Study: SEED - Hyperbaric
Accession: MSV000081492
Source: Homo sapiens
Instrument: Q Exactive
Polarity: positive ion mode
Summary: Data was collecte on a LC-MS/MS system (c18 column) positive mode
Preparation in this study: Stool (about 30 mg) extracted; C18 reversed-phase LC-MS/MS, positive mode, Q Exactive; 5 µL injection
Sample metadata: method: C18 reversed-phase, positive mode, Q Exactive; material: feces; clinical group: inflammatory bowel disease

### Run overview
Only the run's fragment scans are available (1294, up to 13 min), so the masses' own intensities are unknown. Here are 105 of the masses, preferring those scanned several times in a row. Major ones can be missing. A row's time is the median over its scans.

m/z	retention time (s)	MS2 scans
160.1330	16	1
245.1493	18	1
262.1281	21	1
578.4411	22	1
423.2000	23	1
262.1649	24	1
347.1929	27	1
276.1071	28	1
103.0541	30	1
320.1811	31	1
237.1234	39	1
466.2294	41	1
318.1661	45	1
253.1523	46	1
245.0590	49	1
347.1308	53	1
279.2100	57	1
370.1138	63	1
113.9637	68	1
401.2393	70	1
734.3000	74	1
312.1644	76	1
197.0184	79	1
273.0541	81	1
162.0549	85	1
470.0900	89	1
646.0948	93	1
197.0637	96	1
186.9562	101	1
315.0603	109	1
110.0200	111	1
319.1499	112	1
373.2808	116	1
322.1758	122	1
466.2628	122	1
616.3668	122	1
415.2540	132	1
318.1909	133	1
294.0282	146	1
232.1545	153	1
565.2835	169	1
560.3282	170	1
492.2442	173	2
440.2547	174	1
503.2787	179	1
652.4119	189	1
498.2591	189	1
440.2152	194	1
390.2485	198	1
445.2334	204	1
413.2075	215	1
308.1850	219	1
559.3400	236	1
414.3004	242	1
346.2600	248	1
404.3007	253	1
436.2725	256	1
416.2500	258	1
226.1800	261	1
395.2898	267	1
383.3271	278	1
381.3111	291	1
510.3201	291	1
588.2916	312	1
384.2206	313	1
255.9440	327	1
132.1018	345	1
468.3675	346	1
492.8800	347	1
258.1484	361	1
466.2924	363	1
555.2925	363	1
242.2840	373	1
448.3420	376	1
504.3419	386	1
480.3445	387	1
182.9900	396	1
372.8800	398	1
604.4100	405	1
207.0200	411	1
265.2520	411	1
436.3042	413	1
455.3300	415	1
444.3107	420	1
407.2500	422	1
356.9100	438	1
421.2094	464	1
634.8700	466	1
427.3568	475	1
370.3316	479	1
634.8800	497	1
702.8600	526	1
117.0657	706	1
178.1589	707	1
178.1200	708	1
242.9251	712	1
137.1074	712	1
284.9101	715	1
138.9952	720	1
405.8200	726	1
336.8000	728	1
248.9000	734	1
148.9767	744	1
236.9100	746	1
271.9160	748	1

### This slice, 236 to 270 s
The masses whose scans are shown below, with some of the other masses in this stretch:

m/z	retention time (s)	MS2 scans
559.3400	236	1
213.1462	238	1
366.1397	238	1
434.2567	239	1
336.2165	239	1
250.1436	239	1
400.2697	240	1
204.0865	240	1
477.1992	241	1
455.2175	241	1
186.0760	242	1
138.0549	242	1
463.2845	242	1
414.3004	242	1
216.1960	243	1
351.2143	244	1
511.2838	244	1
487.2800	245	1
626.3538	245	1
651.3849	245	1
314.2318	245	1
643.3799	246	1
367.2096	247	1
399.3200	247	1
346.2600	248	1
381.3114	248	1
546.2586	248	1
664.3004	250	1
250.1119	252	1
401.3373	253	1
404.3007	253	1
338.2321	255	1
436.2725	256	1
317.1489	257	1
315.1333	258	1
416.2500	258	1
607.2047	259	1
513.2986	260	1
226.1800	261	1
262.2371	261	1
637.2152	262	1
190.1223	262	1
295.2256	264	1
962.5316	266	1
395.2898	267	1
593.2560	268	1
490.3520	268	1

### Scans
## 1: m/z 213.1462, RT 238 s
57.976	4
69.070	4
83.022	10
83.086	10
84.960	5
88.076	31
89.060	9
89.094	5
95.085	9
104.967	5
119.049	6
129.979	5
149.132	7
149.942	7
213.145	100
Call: Low-mass fragments fit 89.060 C4H9O2+. Commonly read as 89.060 (polyethylene glycol unit), though other structures fit.

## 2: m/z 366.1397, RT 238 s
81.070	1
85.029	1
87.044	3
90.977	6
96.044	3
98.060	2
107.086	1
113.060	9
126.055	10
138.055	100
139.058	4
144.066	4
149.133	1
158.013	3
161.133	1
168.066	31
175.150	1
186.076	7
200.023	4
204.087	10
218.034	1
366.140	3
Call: Level 2: Gal.beta.1-4GlcNAc | C14H25NO11 | [M+H-H2O]+ | CC(=O)NC1C(O)OC(CO)C(OC2OC(CO)C(O)C(O)C2O)C1O The spectrum does not separate it from Glycan Lacto-N-biose (CC(=O)NC1C(O)OC(CO)C(O)C1OC1OC(CO)C(O)C(O)C1O).
Peaks:
  m/z 126.055 C6H8NO2+
  m/z 138.055 C7H8NO2+
  m/z 144.066 C6H10NO3+
  m/z 168.066 C8H10NO3+ (loss of C6H14O7)
  m/z 186.076 C8H12NO4+ (loss of C6H12O6)
  m/z 204.087 C8H14NO5+ (loss of C6H10O5)
  m/z 366.140 C14H24NO10+ precursor

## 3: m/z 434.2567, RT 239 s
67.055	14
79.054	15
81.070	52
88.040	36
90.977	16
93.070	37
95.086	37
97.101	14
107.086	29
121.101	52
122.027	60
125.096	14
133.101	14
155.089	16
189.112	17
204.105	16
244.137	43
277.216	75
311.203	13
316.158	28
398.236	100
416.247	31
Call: C21H40NO6S+; most likely C21H39NO6S as [M+H]+. No structure assigned.
Peaks:
  m/z 67.055 C5H7+
  m/z 79.054 C6H7+
  m/z 81.070 C6H9+
  m/z 88.040 C3H6NO2+
  m/z 93.070 C7H9+
  m/z 95.086 C7H11+
  m/z 97.101 C7H13+
  m/z 107.086 C8H11+
  m/z 121.101 C9H13+
  m/z 122.027 C3H8NO2S+
  m/z 125.096 C8H13O+
  m/z 133.101 C10H13+
  m/z 155.089 C9H15S+
  m/z 189.112 C9H17O4+
  m/z 204.105 C9H18NO2S+
  m/z 244.137 C12H22NO2S+ (loss of C9H18O4)
  m/z 277.216 C18H29O2+
  m/z 311.203 C18H31O2S+ (loss of C3H9NO4)
  m/z 316.158 C15H26NO4S+ (loss of C6H14O2)
  m/z 398.236 C21H36NO4S+ (loss of 2 H2O)
  m/z 416.247 C21H38NO5S+ (loss of H2O)

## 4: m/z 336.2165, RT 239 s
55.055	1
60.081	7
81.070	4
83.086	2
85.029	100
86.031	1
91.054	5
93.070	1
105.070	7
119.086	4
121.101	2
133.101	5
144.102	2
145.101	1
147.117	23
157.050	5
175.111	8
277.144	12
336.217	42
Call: The ion is C19H30NO4+.
Peaks:
  m/z 60.081 C3H10N+
  m/z 85.029 C4H5O2+
  m/z 91.054 C7H7+
  m/z 105.070 C8H9+
  m/z 119.086 C9H11+
  m/z 133.101 C10H13+
  m/z 147.117 C11H15+ (loss of C8H15NO4)
  m/z 157.050 C7H9O4+ (loss of C12H21N)
  m/z 175.111 C12H15O+ (loss of C7H15NO3)
  m/z 277.144 C16H21O4+ (loss of C3H9N)
  m/z 336.217 C19H30NO4+ precursor

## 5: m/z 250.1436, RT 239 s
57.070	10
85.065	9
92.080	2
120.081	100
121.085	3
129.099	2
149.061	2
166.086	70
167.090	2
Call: The ion is C14H20NO3+.
Peaks:
  m/z 57.070 C4H9+ (loss of C10H11NO3)
  m/z 85.065 C5H9O+ (loss of C9H11NO2)
  m/z 120.081 C8H10N+ (loss of C6H10O3)
  m/z 166.086 C9H12NO2+ (loss of C5H8O)

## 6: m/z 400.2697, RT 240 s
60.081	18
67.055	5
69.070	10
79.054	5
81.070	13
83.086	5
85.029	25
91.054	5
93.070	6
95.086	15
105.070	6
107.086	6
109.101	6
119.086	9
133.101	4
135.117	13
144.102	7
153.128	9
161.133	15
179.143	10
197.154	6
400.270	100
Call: Level 3: CAR 14:2;O2 | C21H37NO6 | [M+H]+. The places of the oxygens and of any double bond are not determined.
Peaks:
  m/z 60.081 C3H10N+
  m/z 67.055 C5H7+
  m/z 69.070 C5H9+
  m/z 79.054 C6H7+
  m/z 81.070 C6H9+
  m/z 83.086 C6H11+
  m/z 85.029 C4H5O2+
  m/z 91.054 C7H7+
  m/z 93.070 C7H9+
  m/z 95.086 C7H11+
  m/z 105.070 C8H9+
  m/z 107.086 C8H11+
  m/z 109.101 C8H13+
  m/z 119.086 C9H11+
  m/z 133.101 C10H13+
  m/z 135.117 C10H15+
  m/z 144.102 C7H14NO2+
  m/z 153.128 C10H17O+
  m/z 161.133 C12H17+
  m/z 179.143 C12H19O+
  m/z 197.154 C12H21O2+
  m/z 400.270 C21H38NO6+ precursor

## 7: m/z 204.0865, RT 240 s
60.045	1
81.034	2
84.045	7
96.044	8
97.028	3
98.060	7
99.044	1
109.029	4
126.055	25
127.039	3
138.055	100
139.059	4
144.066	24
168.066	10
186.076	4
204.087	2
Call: The ion is C8H14NO5+.
Peaks:
  m/z 84.045 C4H6NO+ (loss of C4H8O4)
  m/z 96.044 C5H6NO+ (loss of C3H8O4)
  m/z 98.060 C5H8NO+ (loss of C3H6O4)
  m/z 126.055 C6H8NO2+ (loss of C2H6O3)
  m/z 138.055 C7H8NO2+
  m/z 144.066 C6H10NO3+ (loss of C2H4O2)
  m/z 168.066 C8H10NO3+ (loss of 2 H2O)
  m/z 186.076 C8H12NO4+ (loss of H2O)
  m/z 204.087 C8H14NO5+ precursor

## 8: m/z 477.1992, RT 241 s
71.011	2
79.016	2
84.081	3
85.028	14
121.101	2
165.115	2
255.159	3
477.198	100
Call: C25H30N2NaO6+; most likely C25H30N2O6 as [M+Na]+. No structure assigned. This ion alone may not settle the call.
Peaks:
  m/z 71.011 CH4NaO2+
  m/z 79.016 C3H4NaO+
  m/z 84.081 C5H10N+
  m/z 85.028 C4H5O2+
  m/z 121.101 C9H13+
  m/z 165.115 C10H15NO+•
  m/z 255.159 C14H23O4+
  m/z 477.198 C25H30N2NaO6+ precursor

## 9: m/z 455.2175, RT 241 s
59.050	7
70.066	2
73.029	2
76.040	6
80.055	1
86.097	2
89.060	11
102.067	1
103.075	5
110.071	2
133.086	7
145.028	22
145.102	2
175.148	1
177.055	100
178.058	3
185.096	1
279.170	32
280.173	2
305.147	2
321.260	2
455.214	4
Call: Appears at about the same time as scan 8, and the two masses fit one molecule, C25H30N2O6, as [M+Na]+ there and [M+H]+ here. That would make the ion C25H31N2O6+.
Possible structures for C25H30N2O6 [M+H]+ (probability):
  COc1cc(C=CC(=O)NCCCCCNC(=O)C=Cc2ccc(O)c(OC)c2)ccc1O (in silico) (21%)
  something else (79%)
Peaks:
  m/z 59.050 C3H7O+
  m/z 76.040 C2H6NO2+
  m/z 103.075 C5H11O2+
  m/z 145.028 C9H5O2+
  m/z 177.055 C10H9O3+
  m/z 279.170 C15H23N2O3+ (loss of C10H8O3)
  m/z 455.214 C25H31N2O6+ precursor

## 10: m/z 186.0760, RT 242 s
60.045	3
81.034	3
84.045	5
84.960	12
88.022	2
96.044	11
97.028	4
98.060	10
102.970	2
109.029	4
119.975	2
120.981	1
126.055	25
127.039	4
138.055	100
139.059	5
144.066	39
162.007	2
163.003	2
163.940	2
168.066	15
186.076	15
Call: The ion is C8H12NO4+. Class: Organooxygen compounds.
Peaks:
  m/z 84.045 C4H6NO+ (loss of C4H6O3)
  m/z 96.044 C5H6NO+ (loss of C3H6O3)
  m/z 97.028 C5H5O2+ (loss of C3H7NO2)
  m/z 98.060 C5H8NO+ (loss of C3H4O3)
  m/z 109.029 C6H5O2+ (loss of C2H7NO2)
  m/z 126.055 C6H8NO2+ (loss of C2H4O2)
  m/z 138.055 C7H8NO2+ (loss of CH4O2)
  m/z 144.066 C6H10NO3+ (loss of C2H2O)
  m/z 168.066 C8H10NO3+ (loss of H2O)
  m/z 186.076 C8H12NO4+ precursor

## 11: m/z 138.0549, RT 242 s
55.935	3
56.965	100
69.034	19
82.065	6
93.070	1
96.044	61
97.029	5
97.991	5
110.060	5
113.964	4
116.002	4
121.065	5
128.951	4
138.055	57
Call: Best ion formula, uncertain: C7H8NO2+. Possibly formed in the source.

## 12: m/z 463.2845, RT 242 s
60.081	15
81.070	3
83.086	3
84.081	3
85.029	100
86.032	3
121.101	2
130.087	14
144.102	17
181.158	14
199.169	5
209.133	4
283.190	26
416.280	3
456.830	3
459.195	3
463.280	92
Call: Low-mass fragments fit 144.102 C7H14NO2+, 130.087 C6H12NO2+, 85.029 C4H5O2+, 60.081 C3H10N+. Commonly read as 85.029 (the acylcarnitine marker), though other structures fit.

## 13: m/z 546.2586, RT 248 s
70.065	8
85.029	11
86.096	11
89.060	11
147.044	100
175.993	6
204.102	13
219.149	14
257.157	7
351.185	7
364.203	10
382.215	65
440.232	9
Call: Best ion formula, uncertain: C31H36N3O6+.
Peaks:
  m/z 70.065 C4H8N+
  m/z 85.029 C4H5O2+
  m/z 86.096 C5H12N+
  m/z 147.044 C9H7O2+
  m/z 175.993 C3H2N3O6+
  m/z 204.102 C12H14NO2+
  m/z 219.149 C13H19N2O+
  m/z 351.185 C25H23N2+ (loss of C6H13NO6)
  m/z 364.203 C22H26N3O2+ (loss of C9H10O4)
  m/z 382.215 C24H30O4+•
  m/z 440.232 C28H30N3O2+ (loss of C3H6O4)

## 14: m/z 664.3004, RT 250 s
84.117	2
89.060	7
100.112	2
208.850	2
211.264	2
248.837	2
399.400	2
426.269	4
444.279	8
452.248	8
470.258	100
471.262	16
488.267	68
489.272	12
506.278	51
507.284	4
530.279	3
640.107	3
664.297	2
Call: Low-mass fragments fit 89.060 C4H9O2+. Candidate ion formulas, none certain: C30H50NO13S+ 0.25.

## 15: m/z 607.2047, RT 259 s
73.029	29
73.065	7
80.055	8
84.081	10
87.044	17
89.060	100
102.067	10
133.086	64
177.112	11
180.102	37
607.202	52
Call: Low-mass fragments fit 133.086 C6H13O3+, 89.060 C4H9O2+, 87.044 C4H7O2+, 84.081 C5H10N+, 73.065 C4H9O+, 73.029 C3H5O2+. Commonly read as 133.086 (polyethylene glycol unit), 89.060 (polyethylene glycol unit), though other structures fit. Candidate ion formulas, none certain: C33H32N2NaO8+ 0.33.

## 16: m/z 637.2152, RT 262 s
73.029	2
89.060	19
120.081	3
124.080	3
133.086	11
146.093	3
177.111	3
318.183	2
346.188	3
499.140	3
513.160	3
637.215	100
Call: Low-mass fragments fit 146.093 C5H12N3O2+, 133.086 C6H13O3+, 120.081 C8H10N+, 89.060 C4H9O2+, 73.029 C3H5O2+. Commonly read as 133.086 (polyethylene glycol unit), 120.081 (phenylalanine immonium), 89.060 (polyethylene glycol unit), though other structures fit.

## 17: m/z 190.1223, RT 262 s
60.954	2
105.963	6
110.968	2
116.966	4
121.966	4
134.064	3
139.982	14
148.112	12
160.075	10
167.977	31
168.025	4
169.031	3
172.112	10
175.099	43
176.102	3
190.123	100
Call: C12H16NO+; most likely C12H15NO as [M+H]+. No structure assigned.
Peaks:
  m/z 148.112 C10H14N+ (loss of C2H2O)
  m/z 160.075 C10H10NO+ (loss of C2H6)
  m/z 172.112 C12H14N+ (loss of H2O)
  m/z 175.099 C11H13NO+•
  m/z 190.123 C12H16NO+ precursor

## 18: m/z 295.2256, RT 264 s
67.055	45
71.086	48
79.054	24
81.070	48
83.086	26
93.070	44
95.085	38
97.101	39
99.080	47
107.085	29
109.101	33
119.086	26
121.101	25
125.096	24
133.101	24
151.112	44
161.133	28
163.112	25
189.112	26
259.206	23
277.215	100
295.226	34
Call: Tentatively the lipid FA 18:3;O (C18H30O3, [M+H]+).
Peaks:
  m/z 67.055 C5H7+
  m/z 71.086 C5H11+
  m/z 79.054 C6H7+
  m/z 81.070 C6H9+
  m/z 83.086 C6H11+
  m/z 93.070 C7H9+
  m/z 95.085 C7H11+
  m/z 97.101 C7H13+ (loss of C11H18O3)
  m/z 99.080 C6H11O+ (loss of C12H20O2)
  m/z 107.085 C8H11+ (loss of C10H20O3)
  m/z 109.101 C8H13+ (loss of C10H18O3)
  m/z 119.086 C9H11+ (loss of C9H20O3)
  m/z 121.101 C9H13+ (loss of C9H18O3)
  m/z 125.096 C8H13O+ (loss of C10H18O2)
  m/z 133.101 C10H13+ (loss of C8H18O3)
  m/z 151.112 C10H15O+ (loss of C8H16O2)
  m/z 161.133 C12H17+ (loss of C6H14O3)
  m/z 163.112 C11H15O+ (loss of C7H16O2)
  m/z 259.206 C18H27O+ (loss of 2 H2O)
  m/z 277.215 C18H29O2+ (loss of H2O)
  m/z 295.226 C18H31O3+ precursor

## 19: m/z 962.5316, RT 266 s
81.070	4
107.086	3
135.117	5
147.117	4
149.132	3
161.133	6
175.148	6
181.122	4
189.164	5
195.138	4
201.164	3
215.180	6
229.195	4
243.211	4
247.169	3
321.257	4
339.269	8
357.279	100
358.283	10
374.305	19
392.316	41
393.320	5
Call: Low-mass fragments fit 161.133 C12H17+, 135.117 C10H15+.

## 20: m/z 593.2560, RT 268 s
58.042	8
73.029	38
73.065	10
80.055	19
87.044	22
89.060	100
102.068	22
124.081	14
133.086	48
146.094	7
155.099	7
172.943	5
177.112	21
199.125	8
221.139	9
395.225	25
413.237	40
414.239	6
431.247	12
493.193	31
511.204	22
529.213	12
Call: Low-mass fragments fit 133.086 C6H13O3+, 89.060 C4H9O2+, 87.044 C4H7O2+, 73.065 C4H9O+, 73.029 C3H5O2+. Commonly read as 133.086 (polyethylene glycol unit), 89.060 (polyethylene glycol unit), though other structures fit.

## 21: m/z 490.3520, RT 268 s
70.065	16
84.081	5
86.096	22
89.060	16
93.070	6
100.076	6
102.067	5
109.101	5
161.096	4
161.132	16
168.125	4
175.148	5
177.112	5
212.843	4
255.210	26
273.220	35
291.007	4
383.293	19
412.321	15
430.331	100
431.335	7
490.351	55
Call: C29H48NO5+; most likely C29H47NO5 as [M+H]+. No structure assigned.
Possible structures for C29H47NO5 [M+H]+ (probability):
  CC(=O)OC1CC(CO)CNC12OC1CC3C4CCC5CC(O)CCC5(C)C4CCC3(C)C1C2C (in silico) (17%)
  something else (83%)
Peaks:
  m/z 70.065 C4H8N+
  m/z 84.081 C5H10N+
  m/z 86.096 C5H12N+
  m/z 93.070 C7H9+
  m/z 100.076 C5H10NO+
  m/z 109.101 C8H13+
  m/z 161.096 C11H13O+
  m/z 161.132 C12H17+
  m/z 175.148 C13H19+
  m/z 255.210 C19H27+
  m/z 273.220 C19H29O+
  m/z 412.321 C27H42NO2+ (loss of C2H6O3)
  m/z 430.331 C27H44NO3+ (loss of C2H4O2)
  m/z 490.351 C29H48NO5+ precursor

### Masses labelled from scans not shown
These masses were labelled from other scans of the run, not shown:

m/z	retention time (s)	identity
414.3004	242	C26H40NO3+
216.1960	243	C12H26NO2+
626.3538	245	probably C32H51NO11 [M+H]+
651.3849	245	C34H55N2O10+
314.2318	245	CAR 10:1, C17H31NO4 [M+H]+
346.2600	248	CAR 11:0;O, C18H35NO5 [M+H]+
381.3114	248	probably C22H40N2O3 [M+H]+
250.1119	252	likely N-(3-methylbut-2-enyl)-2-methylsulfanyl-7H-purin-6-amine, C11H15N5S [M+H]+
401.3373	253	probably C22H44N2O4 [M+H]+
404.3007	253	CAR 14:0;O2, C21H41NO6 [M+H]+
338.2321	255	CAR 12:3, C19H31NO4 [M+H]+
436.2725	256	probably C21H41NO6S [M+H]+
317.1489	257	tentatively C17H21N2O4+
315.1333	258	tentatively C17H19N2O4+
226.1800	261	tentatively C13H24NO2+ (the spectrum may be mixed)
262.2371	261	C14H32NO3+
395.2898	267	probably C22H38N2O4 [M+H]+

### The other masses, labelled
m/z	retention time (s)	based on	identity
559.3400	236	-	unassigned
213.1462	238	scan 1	unassigned
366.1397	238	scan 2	putatively Gal.beta.1-4GlcNAc or an isomer, C14H25NO11 [M+H-H2O]+
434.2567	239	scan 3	probably C21H39NO6S [M+H]+
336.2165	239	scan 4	C19H30NO4+
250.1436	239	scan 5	C14H20NO3+
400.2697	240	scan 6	CAR 14:2;O2, C21H37NO6 [M+H]+
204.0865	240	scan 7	C8H14NO5+
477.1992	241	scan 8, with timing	probably [M+Na]+ of the molecule that gives 455.2175 (C25H30N2O6)
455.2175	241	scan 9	probably C25H30N2O6 [M+H]+
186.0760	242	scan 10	C8H12NO4+
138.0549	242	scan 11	tentatively C7H8NO2+
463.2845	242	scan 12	unassigned
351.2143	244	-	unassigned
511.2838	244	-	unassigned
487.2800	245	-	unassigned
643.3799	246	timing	probably [M+NH4]+ of the molecule that gives 626.3538 (C32H51NO11)
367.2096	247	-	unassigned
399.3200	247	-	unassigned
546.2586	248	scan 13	tentatively C31H36N3O6+
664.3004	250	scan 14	unassigned
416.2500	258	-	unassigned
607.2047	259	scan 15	unassigned
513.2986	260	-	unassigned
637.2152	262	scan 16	unassigned
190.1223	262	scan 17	probably C12H15NO [M+H]+
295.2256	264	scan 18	tentatively FA 18:3;O, C18H30O3 [M+H]+
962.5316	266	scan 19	unassigned
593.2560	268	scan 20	unassigned
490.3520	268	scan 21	probably C29H47NO5 [M+H]+

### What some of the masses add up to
- At 241 s, 2 masses probably come from one molecule, C25H30N2O6: 455.2175 [M+H]+ and 477.1992 [M+Na]+.
- At 245 s, 2 masses probably come from one molecule, C32H51NO11: 626.3538 [M+H]+ and 643.3799 [M+NH4]+.